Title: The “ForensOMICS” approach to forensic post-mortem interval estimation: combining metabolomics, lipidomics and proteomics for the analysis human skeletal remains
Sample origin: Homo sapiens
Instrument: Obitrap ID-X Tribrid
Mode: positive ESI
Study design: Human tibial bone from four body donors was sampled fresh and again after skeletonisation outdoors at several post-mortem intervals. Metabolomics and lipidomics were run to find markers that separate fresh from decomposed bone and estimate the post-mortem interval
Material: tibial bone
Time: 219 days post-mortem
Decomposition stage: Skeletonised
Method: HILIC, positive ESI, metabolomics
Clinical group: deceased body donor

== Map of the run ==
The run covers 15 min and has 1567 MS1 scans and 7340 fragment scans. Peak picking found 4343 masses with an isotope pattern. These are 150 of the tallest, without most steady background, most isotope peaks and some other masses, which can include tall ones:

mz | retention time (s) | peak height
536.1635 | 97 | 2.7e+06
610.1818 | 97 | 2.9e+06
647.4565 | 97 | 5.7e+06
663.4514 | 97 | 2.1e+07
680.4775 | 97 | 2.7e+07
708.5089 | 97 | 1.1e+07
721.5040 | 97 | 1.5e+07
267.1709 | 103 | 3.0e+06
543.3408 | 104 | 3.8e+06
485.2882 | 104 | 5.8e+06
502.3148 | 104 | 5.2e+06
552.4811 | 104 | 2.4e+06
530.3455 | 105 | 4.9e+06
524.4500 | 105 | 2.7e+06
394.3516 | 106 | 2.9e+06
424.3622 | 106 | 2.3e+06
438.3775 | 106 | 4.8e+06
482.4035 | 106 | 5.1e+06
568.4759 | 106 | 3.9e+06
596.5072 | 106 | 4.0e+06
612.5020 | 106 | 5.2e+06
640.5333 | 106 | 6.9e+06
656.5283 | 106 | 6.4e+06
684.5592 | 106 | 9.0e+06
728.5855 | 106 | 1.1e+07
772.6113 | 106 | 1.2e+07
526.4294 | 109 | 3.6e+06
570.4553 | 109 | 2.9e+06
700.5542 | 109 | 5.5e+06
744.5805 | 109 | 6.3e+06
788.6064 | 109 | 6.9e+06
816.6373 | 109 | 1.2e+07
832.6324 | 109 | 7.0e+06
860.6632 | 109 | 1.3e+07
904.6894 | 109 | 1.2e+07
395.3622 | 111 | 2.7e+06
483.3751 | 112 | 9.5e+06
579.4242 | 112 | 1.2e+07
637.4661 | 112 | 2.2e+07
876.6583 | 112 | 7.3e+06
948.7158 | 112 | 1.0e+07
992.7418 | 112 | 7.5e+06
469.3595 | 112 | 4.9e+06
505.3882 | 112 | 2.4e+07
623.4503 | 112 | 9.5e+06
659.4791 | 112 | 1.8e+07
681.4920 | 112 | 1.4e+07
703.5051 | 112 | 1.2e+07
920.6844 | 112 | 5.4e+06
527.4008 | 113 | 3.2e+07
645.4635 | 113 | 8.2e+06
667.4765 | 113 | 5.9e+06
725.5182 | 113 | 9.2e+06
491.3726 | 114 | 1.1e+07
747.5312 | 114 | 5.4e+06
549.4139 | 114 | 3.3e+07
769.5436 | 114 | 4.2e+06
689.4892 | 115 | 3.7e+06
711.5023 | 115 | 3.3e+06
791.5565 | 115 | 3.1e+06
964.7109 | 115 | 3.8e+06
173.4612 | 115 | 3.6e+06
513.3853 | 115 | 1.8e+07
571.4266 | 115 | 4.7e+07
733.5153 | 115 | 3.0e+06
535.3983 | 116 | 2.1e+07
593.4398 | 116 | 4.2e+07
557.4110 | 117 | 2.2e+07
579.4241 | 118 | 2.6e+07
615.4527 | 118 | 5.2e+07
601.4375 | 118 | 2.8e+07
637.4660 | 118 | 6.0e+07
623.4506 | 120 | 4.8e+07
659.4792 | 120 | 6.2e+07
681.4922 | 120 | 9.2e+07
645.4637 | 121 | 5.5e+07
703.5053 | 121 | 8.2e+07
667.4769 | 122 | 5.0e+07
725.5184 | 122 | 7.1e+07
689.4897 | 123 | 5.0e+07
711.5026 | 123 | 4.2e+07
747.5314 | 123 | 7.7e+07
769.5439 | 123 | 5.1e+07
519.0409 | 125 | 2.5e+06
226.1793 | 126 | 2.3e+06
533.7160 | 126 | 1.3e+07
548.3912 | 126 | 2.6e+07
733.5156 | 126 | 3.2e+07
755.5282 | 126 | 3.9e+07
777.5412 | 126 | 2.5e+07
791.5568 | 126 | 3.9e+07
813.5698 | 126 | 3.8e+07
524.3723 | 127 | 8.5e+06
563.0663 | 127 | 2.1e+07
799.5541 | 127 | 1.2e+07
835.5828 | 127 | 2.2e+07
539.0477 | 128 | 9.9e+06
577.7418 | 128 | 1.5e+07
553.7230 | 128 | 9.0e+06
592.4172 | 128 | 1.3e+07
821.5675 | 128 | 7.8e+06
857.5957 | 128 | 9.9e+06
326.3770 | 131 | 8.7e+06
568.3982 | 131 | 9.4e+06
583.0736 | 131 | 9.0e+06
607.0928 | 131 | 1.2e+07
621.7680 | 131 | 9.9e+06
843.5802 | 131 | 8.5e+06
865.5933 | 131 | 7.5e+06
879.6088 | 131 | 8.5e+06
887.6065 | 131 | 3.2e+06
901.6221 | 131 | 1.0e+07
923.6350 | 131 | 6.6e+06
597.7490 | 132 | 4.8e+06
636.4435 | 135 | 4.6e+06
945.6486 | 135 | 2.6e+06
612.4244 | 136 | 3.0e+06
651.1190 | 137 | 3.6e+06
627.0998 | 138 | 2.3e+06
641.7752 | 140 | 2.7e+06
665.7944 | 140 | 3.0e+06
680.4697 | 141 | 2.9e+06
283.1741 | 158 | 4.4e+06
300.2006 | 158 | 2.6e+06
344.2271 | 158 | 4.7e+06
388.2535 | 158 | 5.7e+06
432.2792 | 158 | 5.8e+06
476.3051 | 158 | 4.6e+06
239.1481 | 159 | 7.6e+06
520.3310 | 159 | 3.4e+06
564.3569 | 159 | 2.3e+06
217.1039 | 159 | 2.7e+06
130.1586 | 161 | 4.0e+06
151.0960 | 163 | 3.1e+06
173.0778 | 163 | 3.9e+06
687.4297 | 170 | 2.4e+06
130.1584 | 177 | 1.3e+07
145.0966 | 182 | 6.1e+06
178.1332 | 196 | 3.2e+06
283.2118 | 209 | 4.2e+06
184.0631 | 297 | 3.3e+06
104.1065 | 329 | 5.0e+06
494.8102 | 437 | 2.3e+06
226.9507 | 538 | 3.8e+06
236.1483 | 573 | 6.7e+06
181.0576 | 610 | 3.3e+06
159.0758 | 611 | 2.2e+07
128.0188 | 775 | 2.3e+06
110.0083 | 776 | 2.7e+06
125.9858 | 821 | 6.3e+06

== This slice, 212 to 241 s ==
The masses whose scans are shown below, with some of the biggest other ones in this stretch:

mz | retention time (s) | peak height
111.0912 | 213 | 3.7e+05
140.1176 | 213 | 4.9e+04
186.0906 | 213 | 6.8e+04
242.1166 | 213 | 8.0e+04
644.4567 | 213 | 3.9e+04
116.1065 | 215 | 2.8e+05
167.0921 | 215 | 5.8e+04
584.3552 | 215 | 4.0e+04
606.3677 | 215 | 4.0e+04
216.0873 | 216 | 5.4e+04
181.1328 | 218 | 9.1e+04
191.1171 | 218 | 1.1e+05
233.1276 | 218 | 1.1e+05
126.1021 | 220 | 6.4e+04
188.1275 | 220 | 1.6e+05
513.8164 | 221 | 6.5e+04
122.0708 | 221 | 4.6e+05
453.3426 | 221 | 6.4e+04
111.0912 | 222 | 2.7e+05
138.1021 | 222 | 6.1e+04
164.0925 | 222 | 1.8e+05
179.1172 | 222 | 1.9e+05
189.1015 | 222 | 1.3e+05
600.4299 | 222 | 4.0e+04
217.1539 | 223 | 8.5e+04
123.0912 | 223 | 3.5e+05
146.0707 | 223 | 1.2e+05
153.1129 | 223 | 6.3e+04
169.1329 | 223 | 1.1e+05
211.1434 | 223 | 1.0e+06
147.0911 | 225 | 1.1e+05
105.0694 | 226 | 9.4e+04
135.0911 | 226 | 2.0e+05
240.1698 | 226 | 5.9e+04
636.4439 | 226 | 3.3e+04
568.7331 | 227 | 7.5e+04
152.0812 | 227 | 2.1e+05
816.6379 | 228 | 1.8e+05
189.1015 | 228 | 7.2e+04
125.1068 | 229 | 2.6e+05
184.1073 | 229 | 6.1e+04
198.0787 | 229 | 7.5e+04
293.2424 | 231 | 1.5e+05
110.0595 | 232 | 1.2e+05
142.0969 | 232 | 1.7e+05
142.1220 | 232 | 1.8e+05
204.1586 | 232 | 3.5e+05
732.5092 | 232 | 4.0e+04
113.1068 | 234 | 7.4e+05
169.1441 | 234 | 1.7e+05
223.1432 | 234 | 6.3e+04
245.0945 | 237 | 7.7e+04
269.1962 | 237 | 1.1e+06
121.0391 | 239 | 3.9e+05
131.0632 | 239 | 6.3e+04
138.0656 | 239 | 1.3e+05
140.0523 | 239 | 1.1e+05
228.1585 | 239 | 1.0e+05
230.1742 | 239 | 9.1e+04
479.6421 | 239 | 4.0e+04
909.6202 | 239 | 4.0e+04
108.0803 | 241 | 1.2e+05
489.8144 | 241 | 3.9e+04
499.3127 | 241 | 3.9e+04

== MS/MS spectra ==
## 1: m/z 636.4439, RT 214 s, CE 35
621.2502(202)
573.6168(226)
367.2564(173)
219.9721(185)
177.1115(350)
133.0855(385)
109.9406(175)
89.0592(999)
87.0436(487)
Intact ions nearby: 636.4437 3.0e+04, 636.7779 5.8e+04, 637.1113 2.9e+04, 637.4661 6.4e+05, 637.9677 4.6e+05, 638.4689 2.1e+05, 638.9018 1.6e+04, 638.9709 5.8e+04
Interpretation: Ranked ion formulas (unconfirmed): C36H62NO8+, score 0.42. The spectrum may be mixed.

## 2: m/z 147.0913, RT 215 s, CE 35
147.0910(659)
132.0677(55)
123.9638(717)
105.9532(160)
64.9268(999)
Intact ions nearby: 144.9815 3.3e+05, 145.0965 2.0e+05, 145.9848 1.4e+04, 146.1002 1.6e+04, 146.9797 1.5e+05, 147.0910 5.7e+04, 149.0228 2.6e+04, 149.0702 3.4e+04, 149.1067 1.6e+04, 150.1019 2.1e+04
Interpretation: Reads as inorganic or metal-containing ion. A better scan would help confirm this. Estimated probability 0.78. The spectrum may be mixed.

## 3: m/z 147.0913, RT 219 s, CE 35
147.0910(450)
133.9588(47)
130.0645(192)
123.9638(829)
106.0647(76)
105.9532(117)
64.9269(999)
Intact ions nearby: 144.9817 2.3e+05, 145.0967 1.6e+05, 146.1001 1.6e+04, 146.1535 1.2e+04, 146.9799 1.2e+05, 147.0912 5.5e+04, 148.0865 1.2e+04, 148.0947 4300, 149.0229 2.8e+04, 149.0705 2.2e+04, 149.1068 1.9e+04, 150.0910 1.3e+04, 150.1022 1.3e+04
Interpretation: Reads as inorganic or metal-containing ion. Estimated probability 0.80. The spectrum may be mixed.

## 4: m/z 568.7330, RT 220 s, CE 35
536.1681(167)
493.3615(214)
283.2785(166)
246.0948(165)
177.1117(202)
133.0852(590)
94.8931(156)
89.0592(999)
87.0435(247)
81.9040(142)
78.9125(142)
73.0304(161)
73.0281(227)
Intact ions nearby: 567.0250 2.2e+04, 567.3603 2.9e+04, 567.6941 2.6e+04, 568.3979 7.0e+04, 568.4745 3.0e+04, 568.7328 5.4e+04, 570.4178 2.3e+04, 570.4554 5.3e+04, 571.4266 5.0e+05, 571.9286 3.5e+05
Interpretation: Unassigned. The spectrum may be mixed.

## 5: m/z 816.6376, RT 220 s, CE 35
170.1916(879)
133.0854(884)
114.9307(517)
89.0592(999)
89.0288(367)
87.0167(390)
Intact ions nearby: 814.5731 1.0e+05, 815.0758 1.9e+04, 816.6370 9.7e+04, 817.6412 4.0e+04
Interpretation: Ion formula probably C42H90NO13+.

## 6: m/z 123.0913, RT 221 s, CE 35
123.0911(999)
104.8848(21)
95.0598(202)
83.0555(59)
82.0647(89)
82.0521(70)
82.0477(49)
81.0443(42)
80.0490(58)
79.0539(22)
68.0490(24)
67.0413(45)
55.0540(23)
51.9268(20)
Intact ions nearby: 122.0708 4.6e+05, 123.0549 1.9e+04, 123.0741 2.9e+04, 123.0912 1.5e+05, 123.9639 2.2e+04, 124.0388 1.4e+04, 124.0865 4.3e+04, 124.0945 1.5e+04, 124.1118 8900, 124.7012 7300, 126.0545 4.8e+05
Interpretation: Composition C7H11N2+; not identified further. Estimated probability 1.00.
Annotated peaks:
55.0540: C4H7+ loss of C3H4N2
68.0490: C4H6N+ loss of C3H5N
79.0539: C6H7+ loss of CH4N2
80.0490: C5H6N+ loss of C2H5N
81.0443: C4H5N2+ loss of C3H6
82.0647: C5H8N+ loss of C2H3N
95.0598: C5H7N2+ loss of C2H4
123.0911: precursor

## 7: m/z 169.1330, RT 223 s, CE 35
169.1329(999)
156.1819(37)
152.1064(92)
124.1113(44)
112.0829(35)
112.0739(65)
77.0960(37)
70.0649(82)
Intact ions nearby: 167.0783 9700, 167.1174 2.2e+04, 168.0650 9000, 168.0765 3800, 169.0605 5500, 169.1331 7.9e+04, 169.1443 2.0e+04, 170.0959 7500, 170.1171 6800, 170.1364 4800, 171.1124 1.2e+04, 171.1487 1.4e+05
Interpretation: Composition C9H17N2O+; not identified further. Estimated probability 0.96.
Candidates for C9H16N2O [M+H]+, with the chance of each:
0.11 2,2,5,5-tetramethyl-2,5-dihydro-1H-pyrrole-3-carboxamide, CC1(C)C=C(C(N)=O)C(C)(C)N1
0.89 none of these
Annotated peaks:
70.0649: C4H8N+ loss of C5H9NO
124.1113: C8H14N+ loss of CH3NO
152.1064: C9H14NO+ loss of NH3
169.1329: precursor

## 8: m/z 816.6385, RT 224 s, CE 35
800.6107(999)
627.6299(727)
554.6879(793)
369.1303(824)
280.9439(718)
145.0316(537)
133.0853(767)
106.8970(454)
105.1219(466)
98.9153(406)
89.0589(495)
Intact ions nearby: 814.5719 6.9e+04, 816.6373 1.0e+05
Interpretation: Ion formula probably C42H90NO13+. A better scan would help confirm this.

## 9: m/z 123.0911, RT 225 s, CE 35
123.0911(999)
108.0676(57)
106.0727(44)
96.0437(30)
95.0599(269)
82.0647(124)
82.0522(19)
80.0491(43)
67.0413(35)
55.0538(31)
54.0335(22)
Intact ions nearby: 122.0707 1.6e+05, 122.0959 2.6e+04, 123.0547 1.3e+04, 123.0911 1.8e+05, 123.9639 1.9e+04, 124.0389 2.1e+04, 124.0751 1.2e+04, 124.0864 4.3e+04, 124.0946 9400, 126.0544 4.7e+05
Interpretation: Composition C7H11N2+; not identified further. Estimated probability 1.00.
Annotated peaks:
54.0335: C3H4N+ loss of C4H7N
55.0538: C4H7+ loss of C3H4N2
80.0491: C5H6N+ loss of C2H5N
82.0647: C5H8N+ loss of C2H3N
95.0599: C5H7N2+ loss of C2H4
108.0676: C6H8N2+•
123.0911: precursor

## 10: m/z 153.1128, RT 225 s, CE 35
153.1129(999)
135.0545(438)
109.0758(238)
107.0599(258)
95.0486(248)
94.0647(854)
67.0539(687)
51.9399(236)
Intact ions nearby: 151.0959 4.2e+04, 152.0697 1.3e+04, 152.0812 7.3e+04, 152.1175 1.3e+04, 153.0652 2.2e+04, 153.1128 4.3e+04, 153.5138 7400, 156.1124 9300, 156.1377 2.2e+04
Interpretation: Composition C7H13N4+; not identified further. Estimated probability 0.93.
Candidates for C7H12N4 [M+H]+, with the chance of each:
0.20 5,8-dimethyl-1,2-dihydro-1,2,4-triazocin-3-amine, Cc1ccc(C)[nH][nH]c(N)n1
0.06 4-(aminomethyl)-1-methylpyrrole-2-carboximidamide, Cn1cc(CN)cc1C(=N)N
0.05 4-azidobicyclo[2.2.1]heptan-1-amine, [N-]=[N+]=NC12CCC(N)(CC1)C2
0.03 N'-amino-1,5-dimethylpyrrole-2-carboximidamide, Cc1ccc(C(N)=NN)n1C
0.66 none of these
Annotated peaks:
67.0539: C5H7+ loss of C2H6N4
94.0647: C6H8N+ loss of CH5N3
107.0599: C6H7N2+ loss of CH6N2
109.0758: C6H9N2+ loss of CH4N2
153.1129: precursor

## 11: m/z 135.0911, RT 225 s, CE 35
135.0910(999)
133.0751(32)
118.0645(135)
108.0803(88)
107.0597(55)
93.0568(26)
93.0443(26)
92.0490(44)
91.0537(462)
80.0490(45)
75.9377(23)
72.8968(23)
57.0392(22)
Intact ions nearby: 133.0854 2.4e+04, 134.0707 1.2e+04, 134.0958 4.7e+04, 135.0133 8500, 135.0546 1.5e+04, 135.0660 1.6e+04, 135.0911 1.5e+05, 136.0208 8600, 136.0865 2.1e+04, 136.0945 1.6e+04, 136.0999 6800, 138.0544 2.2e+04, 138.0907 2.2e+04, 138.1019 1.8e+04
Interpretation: Ion C8H11N2+, likely [M+H]+ of C8H10N2; structure open. Estimated probability 0.94. Likely class: Benzene and substituted derivatives.
Candidates for C8H10N2 [M+H]+, with the chance of each:
0.46 Benzeneethanimidamide, N=C(N)Cc1ccccc1
0.54 none of these
Annotated peaks:
80.0490: C5H6N+ loss of C3H5N
91.0537: C7H7+ loss of CH4N2
92.0490: C6H6N+ loss of C2H5N
93.0443: C5H5N2+ loss of C3H6
107.0597: C6H7N2+ loss of C2H4
108.0803: C7H10N+ loss of HCN
118.0645: C8H8N+ loss of NH3
135.0910: precursor

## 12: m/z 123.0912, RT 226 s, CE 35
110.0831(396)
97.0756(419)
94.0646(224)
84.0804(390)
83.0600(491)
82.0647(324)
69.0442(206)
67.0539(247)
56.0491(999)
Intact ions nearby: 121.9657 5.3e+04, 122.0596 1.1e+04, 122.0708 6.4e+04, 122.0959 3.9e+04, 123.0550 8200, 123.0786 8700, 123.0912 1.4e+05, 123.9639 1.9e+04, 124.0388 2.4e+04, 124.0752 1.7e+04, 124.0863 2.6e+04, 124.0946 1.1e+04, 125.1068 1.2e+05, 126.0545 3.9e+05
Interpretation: Composition C7H11N2+; not identified further. Estimated probability 0.98.
Annotated peaks:
56.0491: C3H6N+ loss of C4H5N
67.0539: C5H7+ loss of C2H4N2
69.0442: C3H5N2+ loss of C4H6
82.0647: C5H8N+ loss of C2H3N
83.0600: C4H7N2+ loss of C3H4
84.0804: C5H10N+ loss of C2HN
94.0646: C6H8N+ loss of CH3N
97.0756: C5H9N2+ loss of C2H2

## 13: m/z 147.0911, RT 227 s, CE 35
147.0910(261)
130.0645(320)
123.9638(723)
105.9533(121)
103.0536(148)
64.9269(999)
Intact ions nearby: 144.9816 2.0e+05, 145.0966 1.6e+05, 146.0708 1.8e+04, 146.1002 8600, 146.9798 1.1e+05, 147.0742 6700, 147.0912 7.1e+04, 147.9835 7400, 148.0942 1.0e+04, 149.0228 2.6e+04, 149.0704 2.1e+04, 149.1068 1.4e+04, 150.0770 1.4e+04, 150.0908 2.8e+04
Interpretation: Ion formula probably C9H11N2+. Much of the strong signal is not assigned to this ion. The spectrum may be mixed.

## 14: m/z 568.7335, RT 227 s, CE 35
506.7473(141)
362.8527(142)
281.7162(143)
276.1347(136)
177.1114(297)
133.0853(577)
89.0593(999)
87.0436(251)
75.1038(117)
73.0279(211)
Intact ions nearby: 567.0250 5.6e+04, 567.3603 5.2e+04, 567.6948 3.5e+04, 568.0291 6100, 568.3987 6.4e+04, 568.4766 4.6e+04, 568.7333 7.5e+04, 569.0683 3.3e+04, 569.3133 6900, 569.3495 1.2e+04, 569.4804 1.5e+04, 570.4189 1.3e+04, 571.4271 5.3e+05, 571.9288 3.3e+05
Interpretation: No confident match or formula. The spectrum may be mixed.

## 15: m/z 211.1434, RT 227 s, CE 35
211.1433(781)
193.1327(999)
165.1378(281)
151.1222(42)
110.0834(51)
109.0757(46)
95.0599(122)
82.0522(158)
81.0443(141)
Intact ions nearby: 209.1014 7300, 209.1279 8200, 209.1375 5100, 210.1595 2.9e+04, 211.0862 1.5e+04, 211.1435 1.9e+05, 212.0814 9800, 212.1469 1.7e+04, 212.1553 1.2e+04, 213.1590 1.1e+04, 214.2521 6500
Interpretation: Ion C11H19N2O2+, likely [M+H]+ of C11H18N2O2; structure open. Estimated probability 0.99. Likely class: Fatty Acyls.
Candidates for C11H18N2O2 [M+H]+, with the chance of each:
0.44 8-(1H-imidazol-5-yl)octanoic acid, O=C(O)CCCCCCCc1cnc[nH]1
0.56 none of these
Annotated peaks:
81.0443: C4H5N2+ loss of C7H14O2
95.0599: C5H7N2+ loss of C6H12O2
109.0757: C6H9N2+ loss of C5H10O2
151.1222: C9H15N2+ loss of C2H4O2
165.1378: C10H17N2+ loss of CH2O2
193.1327: C11H17N2O+ loss of H2O
211.1433: precursor

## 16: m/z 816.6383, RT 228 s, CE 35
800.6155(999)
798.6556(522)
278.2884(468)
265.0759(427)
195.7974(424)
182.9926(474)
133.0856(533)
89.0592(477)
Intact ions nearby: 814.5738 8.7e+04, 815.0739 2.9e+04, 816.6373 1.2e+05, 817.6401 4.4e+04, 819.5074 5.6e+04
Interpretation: Ion formula probably C42H90NO13+. A better scan would help confirm this.

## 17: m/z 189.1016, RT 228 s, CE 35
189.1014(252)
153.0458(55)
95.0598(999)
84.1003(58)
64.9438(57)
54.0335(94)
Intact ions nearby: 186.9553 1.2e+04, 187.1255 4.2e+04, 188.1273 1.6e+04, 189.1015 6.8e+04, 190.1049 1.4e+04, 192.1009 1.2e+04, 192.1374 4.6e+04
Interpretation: Ion C11H13N2O+, likely [M+H]+ of C11H12N2O; structure open. Estimated probability 0.87.
Annotated peaks:
54.0335: C3H4N+ loss of C8H9NO
95.0598: C5H7N2+ loss of C6H6O
189.1014: precursor

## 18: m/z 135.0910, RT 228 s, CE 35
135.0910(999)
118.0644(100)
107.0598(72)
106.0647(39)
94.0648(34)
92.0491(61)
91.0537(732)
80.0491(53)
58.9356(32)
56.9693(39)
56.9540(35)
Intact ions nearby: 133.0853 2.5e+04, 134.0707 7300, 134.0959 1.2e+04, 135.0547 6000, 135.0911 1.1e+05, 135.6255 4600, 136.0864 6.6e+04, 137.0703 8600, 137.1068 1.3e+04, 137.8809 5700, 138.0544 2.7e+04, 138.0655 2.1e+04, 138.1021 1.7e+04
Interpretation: Ion C8H11N2+, likely [M+H]+ of C8H10N2; structure open. Estimated probability 0.95. Likely class: Benzene and substituted derivatives.
Candidates for C8H10N2 [M+H]+, with the chance of each:
0.46 Benzeneethanimidamide, N=C(N)Cc1ccccc1
0.54 none of these
Annotated peaks:
80.0491: C5H6N+ loss of C3H5N
91.0537: C7H7+ loss of CH4N2
92.0491: C6H6N+ loss of C2H5N
94.0648: C6H8N+ loss of C2H3N
106.0647: C7H8N+ loss of CH3N
107.0598: C6H7N2+ loss of C2H4
118.0644: C8H8N+ loss of NH3
135.0910: precursor

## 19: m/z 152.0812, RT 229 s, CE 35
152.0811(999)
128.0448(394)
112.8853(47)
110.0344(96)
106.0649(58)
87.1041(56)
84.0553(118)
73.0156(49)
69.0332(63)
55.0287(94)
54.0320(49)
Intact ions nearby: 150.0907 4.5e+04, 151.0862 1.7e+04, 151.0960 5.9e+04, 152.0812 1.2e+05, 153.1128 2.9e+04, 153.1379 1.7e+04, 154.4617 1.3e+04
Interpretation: Ion C7H10N3O+, likely [M+H]+ of C7H9N3O; structure open.

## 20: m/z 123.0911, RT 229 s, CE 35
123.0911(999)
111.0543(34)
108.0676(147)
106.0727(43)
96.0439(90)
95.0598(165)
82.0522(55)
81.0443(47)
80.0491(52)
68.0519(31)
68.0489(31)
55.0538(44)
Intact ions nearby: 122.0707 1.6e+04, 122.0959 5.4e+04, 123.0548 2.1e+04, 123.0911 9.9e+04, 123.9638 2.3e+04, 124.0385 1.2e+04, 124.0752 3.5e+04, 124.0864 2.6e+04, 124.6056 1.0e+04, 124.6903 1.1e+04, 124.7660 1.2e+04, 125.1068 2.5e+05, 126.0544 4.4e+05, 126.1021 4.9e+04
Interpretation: Ion C7H11N2+, likely [M+H]+ of C7H10N2; structure open. Estimated probability 0.96.
Candidates, with the chance of each:
0.14 2-Ethyl-3-methylpyrazine, 9CI, CCc1nccnc1C as [M+H]+
0.07 2-Isopropylpyrazine, CC(C)c1cnccn1 as [M+H]+
0.06 2-ethyl-6-methylpyrazine, CCc1cncc(C)n1 as [M+H]+
0.05 2-ethyl-5-methylpyrazine, CCc1cnc(C)cn1 as [M+H]+
0.05 3-ethyl-1-methylpyrazin-1-ium, CCc1c[n+](C)ccn1 as [M]+
0.63 none of these
Annotated peaks:
55.0538: C4H7+ loss of C3H4N2
68.0489: C4H6N+ loss of C3H5N
80.0491: C5H6N+ loss of C2H5N
81.0443: C4H5N2+ loss of C3H6
95.0598: C5H7N2+ loss of C2H4
108.0676: C6H8N2+•
123.0911: precursor

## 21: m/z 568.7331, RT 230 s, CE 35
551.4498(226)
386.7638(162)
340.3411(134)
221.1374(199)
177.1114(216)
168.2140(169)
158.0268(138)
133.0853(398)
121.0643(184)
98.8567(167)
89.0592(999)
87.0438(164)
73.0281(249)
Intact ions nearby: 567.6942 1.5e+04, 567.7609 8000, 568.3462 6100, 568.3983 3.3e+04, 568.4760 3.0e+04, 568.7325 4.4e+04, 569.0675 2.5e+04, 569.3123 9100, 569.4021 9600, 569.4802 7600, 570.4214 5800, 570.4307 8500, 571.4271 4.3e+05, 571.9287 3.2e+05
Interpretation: Unknown. The spectrum may be mixed.

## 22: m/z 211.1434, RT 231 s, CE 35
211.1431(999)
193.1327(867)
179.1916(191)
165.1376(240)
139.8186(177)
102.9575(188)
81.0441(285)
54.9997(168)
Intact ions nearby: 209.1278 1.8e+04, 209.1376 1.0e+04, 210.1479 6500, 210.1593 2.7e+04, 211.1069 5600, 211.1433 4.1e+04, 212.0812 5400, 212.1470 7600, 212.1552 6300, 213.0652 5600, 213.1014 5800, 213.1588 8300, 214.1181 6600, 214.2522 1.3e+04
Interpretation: Ion C11H19N2O2+, likely [M+H]+ of C11H18N2O2; structure open. Estimated probability 0.93. Likely class: Fatty Acyls. A better scan would help confirm this.
Candidates for C11H18N2O2 [M+H]+, with the chance of each:
0.40 8-(1H-imidazol-5-yl)octanoic acid, O=C(O)CCCCCCCc1cnc[nH]1
0.60 none of these
Annotated peaks:
81.0441: C4H5N2+ loss of C7H14O2
165.1376: C10H17N2+ loss of CH2O2
193.1327: C11H17N2O+ loss of H2O
211.1431: precursor

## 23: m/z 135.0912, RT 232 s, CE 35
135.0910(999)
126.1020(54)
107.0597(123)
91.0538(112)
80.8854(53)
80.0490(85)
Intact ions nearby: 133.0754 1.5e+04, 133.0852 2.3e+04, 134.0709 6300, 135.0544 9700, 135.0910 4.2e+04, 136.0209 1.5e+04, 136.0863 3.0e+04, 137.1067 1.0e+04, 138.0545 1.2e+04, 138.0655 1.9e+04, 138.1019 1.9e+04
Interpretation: Ion C8H11N2+, likely [M+H]+ of C8H10N2; structure open. Estimated probability 0.85.
Candidates for C8H10N2 [M+H]+, with the chance of each:
0.07 1-azabicyclo[2.2.2]oct-2-ene-2-carbonitrile, N#CC1=CC2CCN1CC2
0.04 2-propylidene-1,3-diazepine, CCC=C1N=CC=CC=N1
0.03 1-ethyl-5-ethynyl-4-methylpyrazole, C#Cc1c(C)cnn1CC
0.86 none of these
Annotated peaks:
80.0490: C5H6N+ loss of C3H5N
91.0538: C7H7+ loss of CH4N2
107.0597: C6H7N2+ loss of C2H4
135.0910: precursor

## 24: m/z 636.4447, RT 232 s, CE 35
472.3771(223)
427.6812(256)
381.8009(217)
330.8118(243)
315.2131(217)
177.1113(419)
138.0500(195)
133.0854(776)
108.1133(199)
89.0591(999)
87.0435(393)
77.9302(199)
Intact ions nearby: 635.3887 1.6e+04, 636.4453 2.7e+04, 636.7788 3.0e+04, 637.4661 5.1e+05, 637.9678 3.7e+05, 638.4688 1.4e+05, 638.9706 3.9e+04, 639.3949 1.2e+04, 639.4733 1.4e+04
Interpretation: Unassigned. The spectrum may be mixed.

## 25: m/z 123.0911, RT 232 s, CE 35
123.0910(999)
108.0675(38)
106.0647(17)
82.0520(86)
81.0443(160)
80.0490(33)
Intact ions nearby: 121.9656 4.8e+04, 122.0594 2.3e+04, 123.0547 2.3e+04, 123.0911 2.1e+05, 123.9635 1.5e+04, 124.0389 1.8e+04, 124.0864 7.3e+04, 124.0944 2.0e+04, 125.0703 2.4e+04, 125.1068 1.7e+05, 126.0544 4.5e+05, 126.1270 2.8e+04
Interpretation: Ion C7H11N2+, likely [M+H]+ of C7H10N2; structure open. Estimated probability 0.74.
Annotated peaks:
80.0490: C5H6N+ loss of C2H5N
81.0443: C4H5N2+ loss of C3H6
106.0647: C7H8N+ loss of NH3
108.0675: C6H8N2+•
123.0910: precursor

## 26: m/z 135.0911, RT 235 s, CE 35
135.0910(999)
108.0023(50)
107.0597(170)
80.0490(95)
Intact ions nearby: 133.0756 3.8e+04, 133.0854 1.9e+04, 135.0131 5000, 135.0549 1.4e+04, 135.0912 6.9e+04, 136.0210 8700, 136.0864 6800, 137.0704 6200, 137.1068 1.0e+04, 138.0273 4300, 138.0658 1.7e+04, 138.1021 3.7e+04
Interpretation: Composition C8H11N2+; not identified further. Estimated probability 1.00.
Annotated peaks:
80.0490: C5H6N+ loss of C3H5N
107.0597: C6H7N2+ loss of C2H4
135.0910: precursor

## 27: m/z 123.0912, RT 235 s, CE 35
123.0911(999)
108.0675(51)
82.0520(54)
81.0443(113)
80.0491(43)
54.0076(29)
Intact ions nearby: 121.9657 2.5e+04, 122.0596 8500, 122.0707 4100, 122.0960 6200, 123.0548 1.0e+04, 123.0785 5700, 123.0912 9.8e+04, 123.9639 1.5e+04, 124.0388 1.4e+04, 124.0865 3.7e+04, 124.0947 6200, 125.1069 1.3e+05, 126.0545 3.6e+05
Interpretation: Ion C7H11N2+, likely [M+H]+ of C7H10N2; structure open. Estimated probability 0.73.
Annotated peaks:
80.0491: C5H6N+ loss of C2H5N
81.0443: C4H5N2+ loss of C3H6
108.0675: C6H8N2+•
123.0911: precursor

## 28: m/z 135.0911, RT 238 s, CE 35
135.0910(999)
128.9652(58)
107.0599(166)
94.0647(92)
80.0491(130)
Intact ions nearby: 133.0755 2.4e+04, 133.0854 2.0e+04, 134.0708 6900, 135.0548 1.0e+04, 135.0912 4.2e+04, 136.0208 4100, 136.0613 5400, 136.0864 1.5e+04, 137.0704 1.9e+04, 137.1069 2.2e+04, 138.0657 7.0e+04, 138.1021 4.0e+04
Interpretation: Composition C8H11N2+; not identified further. Estimated probability 0.99.
Annotated peaks:
80.0491: C5H6N+ loss of C3H5N
94.0647: C6H8N+ loss of C2H3N
107.0599: C6H7N2+ loss of C2H4
135.0910: precursor

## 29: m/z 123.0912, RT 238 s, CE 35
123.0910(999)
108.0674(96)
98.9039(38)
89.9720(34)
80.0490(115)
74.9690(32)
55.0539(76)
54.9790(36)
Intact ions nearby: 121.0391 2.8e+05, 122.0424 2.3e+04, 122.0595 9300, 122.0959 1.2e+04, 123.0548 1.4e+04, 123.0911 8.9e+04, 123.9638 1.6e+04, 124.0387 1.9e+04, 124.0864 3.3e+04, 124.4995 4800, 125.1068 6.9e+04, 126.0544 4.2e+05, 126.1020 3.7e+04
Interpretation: Tentatively 2,3,5-Trimethylpyrazine, Cc1cnc(C)c(C)n1 (C7H10N2, [M+H]+). Estimated probability 0.52.
Candidates for C7H10N2 [M+H]+, with the chance of each:
0.52 2,3,5-Trimethylpyrazine, Cc1cnc(C)c(C)n1
0.17 2-ethyl-6-methylpyrazine, CCc1cncc(C)n1
0.31 none of these
Annotated peaks:
55.0539: C4H7+ loss of C3H4N2
80.0490: C5H6N+ loss of C2H5N
108.0674: C6H8N2+•
123.0910: precursor

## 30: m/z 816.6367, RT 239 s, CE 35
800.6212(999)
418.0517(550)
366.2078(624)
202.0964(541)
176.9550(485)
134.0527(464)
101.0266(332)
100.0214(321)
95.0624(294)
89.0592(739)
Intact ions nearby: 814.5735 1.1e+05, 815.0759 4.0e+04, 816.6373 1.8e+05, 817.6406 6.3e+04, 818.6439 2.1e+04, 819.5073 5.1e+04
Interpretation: Ion formula probably C42H90NO13+. A better scan would help confirm this.

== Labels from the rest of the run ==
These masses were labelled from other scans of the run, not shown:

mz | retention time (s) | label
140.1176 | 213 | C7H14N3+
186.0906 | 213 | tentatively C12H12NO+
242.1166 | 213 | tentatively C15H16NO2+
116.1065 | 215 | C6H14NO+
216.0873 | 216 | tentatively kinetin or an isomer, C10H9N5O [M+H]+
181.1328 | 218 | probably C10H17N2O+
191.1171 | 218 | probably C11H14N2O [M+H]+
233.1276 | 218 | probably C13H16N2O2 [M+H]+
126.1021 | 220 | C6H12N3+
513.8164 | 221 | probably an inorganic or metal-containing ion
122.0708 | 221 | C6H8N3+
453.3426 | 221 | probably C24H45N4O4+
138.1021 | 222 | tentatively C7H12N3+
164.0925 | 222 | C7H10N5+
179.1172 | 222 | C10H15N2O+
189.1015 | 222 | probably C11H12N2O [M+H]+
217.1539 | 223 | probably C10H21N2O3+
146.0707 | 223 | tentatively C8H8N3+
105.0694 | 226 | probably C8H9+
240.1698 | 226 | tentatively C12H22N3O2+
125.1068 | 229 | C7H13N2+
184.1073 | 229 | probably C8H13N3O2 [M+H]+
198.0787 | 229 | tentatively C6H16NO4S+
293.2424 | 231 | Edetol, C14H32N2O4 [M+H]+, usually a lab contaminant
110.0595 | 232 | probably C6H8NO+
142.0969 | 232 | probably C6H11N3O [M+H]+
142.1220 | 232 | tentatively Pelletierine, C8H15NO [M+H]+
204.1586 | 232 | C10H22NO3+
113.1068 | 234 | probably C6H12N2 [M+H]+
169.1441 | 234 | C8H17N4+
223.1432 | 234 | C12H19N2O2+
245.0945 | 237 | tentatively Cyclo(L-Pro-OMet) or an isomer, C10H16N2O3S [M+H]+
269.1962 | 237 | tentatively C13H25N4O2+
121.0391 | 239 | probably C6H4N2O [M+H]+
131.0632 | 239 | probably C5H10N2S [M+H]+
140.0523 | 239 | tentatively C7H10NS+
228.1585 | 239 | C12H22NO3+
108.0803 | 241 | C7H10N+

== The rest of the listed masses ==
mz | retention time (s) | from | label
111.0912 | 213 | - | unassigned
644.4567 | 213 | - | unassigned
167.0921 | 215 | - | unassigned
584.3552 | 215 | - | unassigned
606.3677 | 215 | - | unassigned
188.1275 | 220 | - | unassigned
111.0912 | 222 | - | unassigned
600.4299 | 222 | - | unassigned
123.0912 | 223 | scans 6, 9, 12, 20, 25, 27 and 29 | tentatively 2,3,5-Trimethylpyrazine, C7H10N2 [M+H]+
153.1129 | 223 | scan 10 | C7H13N4+
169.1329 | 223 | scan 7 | C9H17N2O+
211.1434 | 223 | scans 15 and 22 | probably C11H18N2O2 [M+H]+
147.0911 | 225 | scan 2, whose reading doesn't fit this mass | unassigned
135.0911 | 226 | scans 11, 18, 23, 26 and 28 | probably C8H10N2 [M+H]+
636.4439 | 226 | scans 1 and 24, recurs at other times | unassigned (perhaps background, or a peak's tail)
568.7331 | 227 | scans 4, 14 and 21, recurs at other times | unassigned (perhaps background, or a peak's tail)
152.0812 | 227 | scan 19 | probably C7H9N3O [M+H]+
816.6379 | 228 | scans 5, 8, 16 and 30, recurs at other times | tentatively C42H90NO13+ (perhaps background, or a peak's tail)
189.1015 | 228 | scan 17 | probably C11H12N2O [M+H]+
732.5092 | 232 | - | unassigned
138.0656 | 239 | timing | probably [M+NH4]+ of the molecule that gives 121.0391 (C6H4N2O)
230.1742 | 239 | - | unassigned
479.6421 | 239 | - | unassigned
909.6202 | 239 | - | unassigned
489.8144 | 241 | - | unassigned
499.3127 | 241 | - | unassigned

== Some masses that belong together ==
- At 239 s, 2 masses probably come from one molecule, C6H4N2O: 121.0391 [M+H]+ and 138.0656 [M+NH4]+.